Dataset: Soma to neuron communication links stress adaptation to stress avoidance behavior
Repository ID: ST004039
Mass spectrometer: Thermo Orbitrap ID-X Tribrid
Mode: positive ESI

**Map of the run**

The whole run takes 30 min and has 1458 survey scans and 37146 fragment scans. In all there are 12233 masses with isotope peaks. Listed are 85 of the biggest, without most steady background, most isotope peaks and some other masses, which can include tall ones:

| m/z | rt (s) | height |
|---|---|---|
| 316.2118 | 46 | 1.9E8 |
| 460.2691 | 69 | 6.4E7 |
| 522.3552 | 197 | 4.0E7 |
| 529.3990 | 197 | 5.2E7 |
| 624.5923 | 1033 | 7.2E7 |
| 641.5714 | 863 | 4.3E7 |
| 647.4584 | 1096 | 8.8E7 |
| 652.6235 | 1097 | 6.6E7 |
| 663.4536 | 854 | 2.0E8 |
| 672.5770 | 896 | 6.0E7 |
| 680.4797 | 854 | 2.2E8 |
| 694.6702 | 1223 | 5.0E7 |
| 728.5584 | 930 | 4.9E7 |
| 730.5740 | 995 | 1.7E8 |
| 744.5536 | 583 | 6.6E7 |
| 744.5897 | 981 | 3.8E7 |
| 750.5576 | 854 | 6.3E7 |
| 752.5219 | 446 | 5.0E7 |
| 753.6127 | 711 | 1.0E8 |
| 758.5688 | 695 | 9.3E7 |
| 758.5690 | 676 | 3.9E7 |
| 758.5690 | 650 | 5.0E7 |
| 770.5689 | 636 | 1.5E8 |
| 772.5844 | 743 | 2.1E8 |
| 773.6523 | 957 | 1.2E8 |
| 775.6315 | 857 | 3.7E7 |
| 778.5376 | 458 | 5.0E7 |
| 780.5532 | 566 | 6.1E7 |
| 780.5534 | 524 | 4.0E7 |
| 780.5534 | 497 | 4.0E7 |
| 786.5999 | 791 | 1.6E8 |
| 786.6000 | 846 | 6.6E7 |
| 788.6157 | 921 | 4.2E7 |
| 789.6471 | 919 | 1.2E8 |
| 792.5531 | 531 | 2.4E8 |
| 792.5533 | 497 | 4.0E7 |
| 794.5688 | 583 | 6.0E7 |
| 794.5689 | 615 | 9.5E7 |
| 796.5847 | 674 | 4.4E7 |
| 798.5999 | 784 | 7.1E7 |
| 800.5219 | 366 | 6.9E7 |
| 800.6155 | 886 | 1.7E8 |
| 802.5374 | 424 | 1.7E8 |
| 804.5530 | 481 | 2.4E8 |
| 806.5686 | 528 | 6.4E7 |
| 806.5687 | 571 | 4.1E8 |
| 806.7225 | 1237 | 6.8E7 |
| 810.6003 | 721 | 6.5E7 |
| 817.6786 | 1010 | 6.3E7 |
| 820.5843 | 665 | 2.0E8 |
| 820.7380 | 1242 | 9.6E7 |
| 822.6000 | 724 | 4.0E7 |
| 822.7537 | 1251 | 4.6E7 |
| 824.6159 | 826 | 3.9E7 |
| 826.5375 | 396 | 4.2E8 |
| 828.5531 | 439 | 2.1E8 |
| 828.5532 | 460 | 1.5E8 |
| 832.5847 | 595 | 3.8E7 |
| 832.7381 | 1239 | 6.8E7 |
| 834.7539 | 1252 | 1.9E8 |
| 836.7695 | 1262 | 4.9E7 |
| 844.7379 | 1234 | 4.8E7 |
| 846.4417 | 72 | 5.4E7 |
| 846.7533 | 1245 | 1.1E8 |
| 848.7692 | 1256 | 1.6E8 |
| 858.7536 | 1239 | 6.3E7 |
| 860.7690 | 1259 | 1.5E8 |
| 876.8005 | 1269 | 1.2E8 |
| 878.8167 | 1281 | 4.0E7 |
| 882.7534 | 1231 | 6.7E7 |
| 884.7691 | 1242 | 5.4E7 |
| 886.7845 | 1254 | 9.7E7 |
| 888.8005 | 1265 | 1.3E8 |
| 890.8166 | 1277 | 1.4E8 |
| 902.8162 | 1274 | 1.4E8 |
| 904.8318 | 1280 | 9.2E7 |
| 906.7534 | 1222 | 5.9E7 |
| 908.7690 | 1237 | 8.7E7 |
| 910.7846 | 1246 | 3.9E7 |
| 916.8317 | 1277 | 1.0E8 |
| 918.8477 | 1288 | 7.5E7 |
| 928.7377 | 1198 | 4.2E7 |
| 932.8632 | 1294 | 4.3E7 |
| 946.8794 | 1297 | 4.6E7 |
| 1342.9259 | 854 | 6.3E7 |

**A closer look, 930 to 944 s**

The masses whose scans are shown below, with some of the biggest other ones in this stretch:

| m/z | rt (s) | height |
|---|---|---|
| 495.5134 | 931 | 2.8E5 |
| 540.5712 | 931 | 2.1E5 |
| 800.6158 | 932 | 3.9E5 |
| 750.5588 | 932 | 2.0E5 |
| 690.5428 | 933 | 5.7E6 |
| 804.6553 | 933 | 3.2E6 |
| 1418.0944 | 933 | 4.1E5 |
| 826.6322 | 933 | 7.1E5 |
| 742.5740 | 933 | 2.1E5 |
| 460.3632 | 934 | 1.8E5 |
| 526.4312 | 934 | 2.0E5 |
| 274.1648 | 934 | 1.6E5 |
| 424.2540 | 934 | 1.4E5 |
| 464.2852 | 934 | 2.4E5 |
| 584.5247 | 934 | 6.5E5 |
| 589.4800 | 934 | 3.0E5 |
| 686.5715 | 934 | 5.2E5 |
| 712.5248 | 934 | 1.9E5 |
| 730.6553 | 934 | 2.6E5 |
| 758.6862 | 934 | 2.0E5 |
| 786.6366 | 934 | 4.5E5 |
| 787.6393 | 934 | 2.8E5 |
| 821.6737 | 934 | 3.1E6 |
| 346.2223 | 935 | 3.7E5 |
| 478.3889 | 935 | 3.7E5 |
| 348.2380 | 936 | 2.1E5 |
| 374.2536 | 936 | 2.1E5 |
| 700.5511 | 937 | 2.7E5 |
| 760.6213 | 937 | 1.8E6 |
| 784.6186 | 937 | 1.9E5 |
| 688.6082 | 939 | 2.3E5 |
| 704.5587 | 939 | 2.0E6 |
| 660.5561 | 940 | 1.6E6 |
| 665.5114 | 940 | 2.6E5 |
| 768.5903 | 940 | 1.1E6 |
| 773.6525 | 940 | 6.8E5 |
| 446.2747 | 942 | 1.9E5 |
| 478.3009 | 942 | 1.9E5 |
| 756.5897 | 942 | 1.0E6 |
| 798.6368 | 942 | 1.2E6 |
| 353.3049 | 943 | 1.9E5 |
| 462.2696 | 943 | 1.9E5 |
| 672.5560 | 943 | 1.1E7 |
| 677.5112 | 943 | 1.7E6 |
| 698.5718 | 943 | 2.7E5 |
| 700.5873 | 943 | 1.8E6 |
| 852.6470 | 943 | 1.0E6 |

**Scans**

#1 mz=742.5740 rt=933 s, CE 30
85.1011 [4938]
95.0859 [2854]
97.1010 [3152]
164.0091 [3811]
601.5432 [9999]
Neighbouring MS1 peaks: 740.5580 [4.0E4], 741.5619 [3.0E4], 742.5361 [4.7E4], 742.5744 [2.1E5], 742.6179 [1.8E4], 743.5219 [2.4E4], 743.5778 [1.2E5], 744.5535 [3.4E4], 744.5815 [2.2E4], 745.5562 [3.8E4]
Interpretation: Probably PE 37:1, C42H82NO8P, as [M+H-H2O]+.
Assigned peaks: 85.1011 C6H13+ | 95.0859 C7H11+ | 97.1010 C7H13+ | 601.5432 C39H71NO3+•

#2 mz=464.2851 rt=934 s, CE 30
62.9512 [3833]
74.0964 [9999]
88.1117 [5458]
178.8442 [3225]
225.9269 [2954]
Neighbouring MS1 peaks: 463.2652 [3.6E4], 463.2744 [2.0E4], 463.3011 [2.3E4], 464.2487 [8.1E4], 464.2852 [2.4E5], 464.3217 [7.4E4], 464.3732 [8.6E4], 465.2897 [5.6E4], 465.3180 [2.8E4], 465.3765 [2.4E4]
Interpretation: Ion formula probably C22H42NO9+. This ion alone may not settle the call. The spectrum may be mixed.
Assigned peaks: 74.0964 C4H12N+ | 88.1117 C5H14N+

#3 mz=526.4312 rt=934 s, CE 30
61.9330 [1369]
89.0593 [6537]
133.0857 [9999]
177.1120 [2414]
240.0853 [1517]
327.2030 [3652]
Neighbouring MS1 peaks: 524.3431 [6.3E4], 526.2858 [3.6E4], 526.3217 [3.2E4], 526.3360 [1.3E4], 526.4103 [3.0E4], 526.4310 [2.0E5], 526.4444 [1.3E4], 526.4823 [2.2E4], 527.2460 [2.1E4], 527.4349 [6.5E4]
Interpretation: Likely formula C27H56O8 ([M+NH4]+, ion C27H60NO8+). Class: Organooxygen compounds.
Candidates for C27H56O8 [M+NH4]+, with the chance of each: CCCCCCCCCCCCCOCCOCCOCCOCCOCCOCCOCCO 19% | CCCCCCCCCCCC(C)OCCOCCOCCOCCOCCOCCOCCO (in silico) 10% | other 71%

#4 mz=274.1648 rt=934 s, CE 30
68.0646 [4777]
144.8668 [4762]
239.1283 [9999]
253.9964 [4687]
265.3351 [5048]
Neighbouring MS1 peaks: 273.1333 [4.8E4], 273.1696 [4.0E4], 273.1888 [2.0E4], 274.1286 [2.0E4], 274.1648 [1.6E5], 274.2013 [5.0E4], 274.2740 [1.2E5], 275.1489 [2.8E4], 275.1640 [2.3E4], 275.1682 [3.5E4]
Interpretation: The ion is C13H24NO5+. This scan alone may not settle the call. The spectrum may be mixed.

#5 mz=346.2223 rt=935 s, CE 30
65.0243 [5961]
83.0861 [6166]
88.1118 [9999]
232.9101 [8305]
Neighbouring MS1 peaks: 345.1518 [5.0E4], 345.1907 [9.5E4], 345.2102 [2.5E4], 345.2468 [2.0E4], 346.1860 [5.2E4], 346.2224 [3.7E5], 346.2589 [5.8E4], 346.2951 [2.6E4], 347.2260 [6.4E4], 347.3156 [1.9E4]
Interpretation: Ion formula probably C17H32NO6+.
Assigned peaks: 83.0861 C6H11+ | 88.1118 C5H14N+

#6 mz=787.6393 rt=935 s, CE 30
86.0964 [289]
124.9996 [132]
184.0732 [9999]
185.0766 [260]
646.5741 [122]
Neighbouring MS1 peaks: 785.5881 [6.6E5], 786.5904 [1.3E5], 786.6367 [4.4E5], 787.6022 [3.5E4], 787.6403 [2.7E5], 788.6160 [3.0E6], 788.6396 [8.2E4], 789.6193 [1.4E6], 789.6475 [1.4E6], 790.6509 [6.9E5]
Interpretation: Ion formula probably C45H89NO7P+.

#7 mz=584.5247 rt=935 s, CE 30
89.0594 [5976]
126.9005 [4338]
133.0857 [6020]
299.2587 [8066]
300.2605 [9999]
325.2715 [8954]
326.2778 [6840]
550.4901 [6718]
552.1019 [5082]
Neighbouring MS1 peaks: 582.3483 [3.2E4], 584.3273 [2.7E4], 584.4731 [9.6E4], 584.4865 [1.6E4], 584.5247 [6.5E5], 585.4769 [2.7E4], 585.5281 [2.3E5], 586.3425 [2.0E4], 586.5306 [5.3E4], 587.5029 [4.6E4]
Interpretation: Ion formula probably C35H70NO5+.

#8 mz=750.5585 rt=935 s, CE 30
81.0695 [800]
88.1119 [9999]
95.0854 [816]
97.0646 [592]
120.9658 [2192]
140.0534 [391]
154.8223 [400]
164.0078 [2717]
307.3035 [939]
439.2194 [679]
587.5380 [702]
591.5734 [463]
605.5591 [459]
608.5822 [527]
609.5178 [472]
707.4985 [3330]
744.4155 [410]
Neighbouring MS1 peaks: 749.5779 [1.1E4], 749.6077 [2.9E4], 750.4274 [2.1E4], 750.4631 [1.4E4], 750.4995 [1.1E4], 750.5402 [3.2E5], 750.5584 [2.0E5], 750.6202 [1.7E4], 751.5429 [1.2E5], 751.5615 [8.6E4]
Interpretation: Low-mass fragments fit 97.0646 C6H9O+, 95.0854 C7H11+, 88.1119 C5H14N+, 81.0695 C6H9+. No confident formula. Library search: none. The spectrum may be mixed.

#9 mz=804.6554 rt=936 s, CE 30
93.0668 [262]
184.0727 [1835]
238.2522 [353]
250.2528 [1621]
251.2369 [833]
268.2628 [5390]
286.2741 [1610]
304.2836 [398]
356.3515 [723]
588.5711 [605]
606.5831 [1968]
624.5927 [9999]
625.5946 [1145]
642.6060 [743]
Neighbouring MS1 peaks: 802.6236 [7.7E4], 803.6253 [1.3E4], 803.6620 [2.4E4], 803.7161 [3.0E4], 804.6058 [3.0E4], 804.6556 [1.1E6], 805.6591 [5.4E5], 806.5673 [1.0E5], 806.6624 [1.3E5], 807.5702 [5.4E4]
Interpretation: [M+H]+ of HexCer 39:0;O4, C45H89NO10.
Assigned peaks: 250.2528 C17H32N+ | 251.2369 C17H31O+ | 268.2628 C17H34NO+ | 286.2741 C17H36NO2+ | 356.3515 C22H46NO2+ | 624.5927 C39H78NO4+

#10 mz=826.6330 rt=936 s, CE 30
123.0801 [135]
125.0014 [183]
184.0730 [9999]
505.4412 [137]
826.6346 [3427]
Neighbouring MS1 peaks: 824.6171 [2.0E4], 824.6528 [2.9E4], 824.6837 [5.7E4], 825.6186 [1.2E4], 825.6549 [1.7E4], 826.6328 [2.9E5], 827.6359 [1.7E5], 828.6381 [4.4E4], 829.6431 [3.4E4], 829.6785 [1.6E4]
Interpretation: Ion formula probably C47H89NO8P+.
Assigned peaks: 184.0730 C5H15NO4P+ | 826.6346 C47H89NO8P+ (precursor)

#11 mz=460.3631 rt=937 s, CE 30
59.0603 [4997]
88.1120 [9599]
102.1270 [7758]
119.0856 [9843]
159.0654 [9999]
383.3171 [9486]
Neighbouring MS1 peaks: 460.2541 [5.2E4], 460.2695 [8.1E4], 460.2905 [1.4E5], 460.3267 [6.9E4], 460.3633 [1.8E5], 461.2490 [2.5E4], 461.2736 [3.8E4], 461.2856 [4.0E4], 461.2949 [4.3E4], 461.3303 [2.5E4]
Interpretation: The ion is C25H50NO6+.
Assigned peaks: 119.0856 C9H11+ | 159.0654 C7H11O4+

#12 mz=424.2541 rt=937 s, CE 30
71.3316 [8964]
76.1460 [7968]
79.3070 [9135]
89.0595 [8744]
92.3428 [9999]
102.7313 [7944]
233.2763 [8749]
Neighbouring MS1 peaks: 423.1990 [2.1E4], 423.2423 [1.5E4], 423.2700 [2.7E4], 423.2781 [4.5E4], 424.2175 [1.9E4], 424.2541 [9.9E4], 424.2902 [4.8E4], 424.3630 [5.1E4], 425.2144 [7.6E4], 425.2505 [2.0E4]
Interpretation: Ion formula probably C19H38NO9+. This ion alone may not settle the call. Some main peaks are unassigned, so the spectrum may be mixed. The spectrum may be mixed.

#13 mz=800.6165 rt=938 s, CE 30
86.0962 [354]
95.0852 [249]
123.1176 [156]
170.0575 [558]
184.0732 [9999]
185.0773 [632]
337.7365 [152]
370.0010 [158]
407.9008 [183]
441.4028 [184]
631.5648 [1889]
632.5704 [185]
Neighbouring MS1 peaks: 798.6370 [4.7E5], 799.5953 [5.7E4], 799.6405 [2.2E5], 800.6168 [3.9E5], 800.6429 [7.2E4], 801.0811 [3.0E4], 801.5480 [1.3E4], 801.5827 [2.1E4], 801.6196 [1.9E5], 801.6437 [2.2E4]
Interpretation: The ion is C45H87NO8P+. Class: Glycerophospholipids.
Assigned peaks: 170.0575 C4H13NO4P+ | 184.0732 C5H15NO4P+ | 631.5648 C41H75O4+

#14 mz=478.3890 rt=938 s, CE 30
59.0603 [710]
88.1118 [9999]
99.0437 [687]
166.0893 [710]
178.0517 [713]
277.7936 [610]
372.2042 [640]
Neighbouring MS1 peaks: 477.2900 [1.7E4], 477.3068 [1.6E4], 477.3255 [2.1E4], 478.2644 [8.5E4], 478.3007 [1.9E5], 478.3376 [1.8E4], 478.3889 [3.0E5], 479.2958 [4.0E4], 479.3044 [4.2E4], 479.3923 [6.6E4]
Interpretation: The ion is C29H52NO4+. This scan alone may not settle the call. The spectrum may be mixed.
Assigned peaks: 88.1118 C5H14N+ | 99.0437 C5H7O2+

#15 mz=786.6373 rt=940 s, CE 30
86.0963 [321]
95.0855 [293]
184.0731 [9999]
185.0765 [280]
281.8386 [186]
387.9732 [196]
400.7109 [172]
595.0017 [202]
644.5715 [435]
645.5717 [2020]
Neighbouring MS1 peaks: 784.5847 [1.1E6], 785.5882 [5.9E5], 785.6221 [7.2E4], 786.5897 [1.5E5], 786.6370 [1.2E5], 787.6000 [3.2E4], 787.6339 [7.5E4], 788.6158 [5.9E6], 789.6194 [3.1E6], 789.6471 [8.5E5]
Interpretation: Likely formula C45H88NO7P ([M+H]+, ion C45H89NO7P+). Class: Glycerophospholipids. The spectrum may be mixed.
Assigned peaks: 184.0731 C5H15NO4P+ | 644.5715 C38H79NO4P+

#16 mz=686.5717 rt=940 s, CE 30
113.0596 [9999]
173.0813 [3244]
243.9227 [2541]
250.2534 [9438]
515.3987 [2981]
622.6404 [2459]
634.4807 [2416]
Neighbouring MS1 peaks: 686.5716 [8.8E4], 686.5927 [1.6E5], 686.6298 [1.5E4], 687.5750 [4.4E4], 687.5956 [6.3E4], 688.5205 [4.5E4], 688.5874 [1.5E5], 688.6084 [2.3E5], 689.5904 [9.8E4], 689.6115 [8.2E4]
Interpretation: Ion formula probably C43H76NO5+. This scan alone may not settle the call. The spectrum may be mixed.
Assigned peaks: 113.0596 C6H9O2+ | 173.0813 C8H13O4+ | 250.2534 C17H32N+

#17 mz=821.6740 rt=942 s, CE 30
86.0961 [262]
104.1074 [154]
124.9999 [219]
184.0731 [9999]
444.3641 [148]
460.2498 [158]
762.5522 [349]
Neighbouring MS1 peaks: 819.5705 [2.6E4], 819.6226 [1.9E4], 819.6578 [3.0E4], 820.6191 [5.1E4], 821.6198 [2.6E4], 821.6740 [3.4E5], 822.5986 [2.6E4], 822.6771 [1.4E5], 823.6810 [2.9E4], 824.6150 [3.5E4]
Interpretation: Likely formula C45H93N2O8P ([M+H]+, ion C45H94N2O8P+). Class: Glycerophospholipids.
Assigned peaks: 184.0731 C5H15NO4P+

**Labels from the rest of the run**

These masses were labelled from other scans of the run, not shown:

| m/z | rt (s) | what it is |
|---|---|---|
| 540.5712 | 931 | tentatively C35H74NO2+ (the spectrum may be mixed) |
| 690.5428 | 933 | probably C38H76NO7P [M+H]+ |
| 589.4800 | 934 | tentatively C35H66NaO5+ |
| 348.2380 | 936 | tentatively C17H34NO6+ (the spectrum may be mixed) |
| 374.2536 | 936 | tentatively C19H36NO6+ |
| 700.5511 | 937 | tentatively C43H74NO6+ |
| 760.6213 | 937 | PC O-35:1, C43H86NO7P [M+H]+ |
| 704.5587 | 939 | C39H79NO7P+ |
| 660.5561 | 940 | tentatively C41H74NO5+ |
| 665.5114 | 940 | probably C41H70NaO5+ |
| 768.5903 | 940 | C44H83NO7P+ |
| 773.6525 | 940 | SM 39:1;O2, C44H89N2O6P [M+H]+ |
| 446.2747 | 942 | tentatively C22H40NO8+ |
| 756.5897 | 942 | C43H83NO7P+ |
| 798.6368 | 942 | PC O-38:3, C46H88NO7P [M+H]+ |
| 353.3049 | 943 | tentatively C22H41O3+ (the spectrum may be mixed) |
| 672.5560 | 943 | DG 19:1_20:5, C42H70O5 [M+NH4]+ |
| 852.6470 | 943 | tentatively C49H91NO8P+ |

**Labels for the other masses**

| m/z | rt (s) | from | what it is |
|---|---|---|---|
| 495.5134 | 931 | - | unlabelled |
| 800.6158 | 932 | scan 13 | C45H87NO8P+ |
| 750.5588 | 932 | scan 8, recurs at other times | unlabelled (perhaps background, or a peak's tail) |
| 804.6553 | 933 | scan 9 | HexCer 39:0;O4, C45H89NO10 [M+H]+ |
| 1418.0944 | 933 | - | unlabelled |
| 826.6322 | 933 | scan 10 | tentatively C47H89NO8P+ |
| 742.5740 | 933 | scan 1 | likely PE 37:1, C42H82NO8P [M+H-H2O]+ |
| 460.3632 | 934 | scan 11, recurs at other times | C25H50NO6+ (perhaps background, or a peak's tail) |
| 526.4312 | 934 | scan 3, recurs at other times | probably C27H56O8 [M+NH4]+ (perhaps background, or a peak's tail) |
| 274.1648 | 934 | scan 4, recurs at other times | probably C13H24NO5+ (the spectrum may be mixed) (perhaps background, or a peak's tail) |
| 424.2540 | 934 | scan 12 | tentatively C19H38NO9+ (the spectrum may be mixed) |
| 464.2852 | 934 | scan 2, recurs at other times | tentatively C22H42NO9+ (the spectrum may be mixed) (perhaps background, or a peak's tail) |
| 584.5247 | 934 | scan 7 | tentatively C35H70NO5+ |
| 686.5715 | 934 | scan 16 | tentatively C43H76NO5+ (the spectrum may be mixed) |
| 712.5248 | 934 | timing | probably [M+Na]+ of the molecule that gives 690.5428 (C38H76NO7P) |
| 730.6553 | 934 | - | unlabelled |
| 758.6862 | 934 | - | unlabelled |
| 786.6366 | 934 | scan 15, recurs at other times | probably C45H88NO7P [M+H]+ (the spectrum may be mixed) (perhaps background, or a peak's tail) |
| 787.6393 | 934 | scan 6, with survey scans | probably an isotope peak of 786.6366 |
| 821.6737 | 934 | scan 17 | probably C45H93N2O8P [M+H]+ |
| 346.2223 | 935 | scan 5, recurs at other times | tentatively C17H32NO6+ (perhaps background, or a peak's tail) |
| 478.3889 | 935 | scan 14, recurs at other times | probably C29H52NO4+ (the spectrum may be mixed) (perhaps background, or a peak's tail) |
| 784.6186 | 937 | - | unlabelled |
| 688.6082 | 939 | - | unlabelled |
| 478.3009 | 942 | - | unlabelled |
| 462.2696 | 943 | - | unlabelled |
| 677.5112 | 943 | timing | probably [M+Na]+ of the molecule that gives 672.5560 (DG 19:1_20:5) |
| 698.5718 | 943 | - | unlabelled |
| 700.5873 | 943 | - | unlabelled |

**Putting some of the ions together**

- At 933 s, 2 masses probably come from one molecule, C38H76NO7P: 690.5428 [M+H]+ and 712.5248 [M+Na]+.
- At 943 s, 2 masses probably come from one molecule, DG 19:1_20:5 (C42H70O5): 672.5560 [M+NH4]+ and 677.5112 [M+Na]+.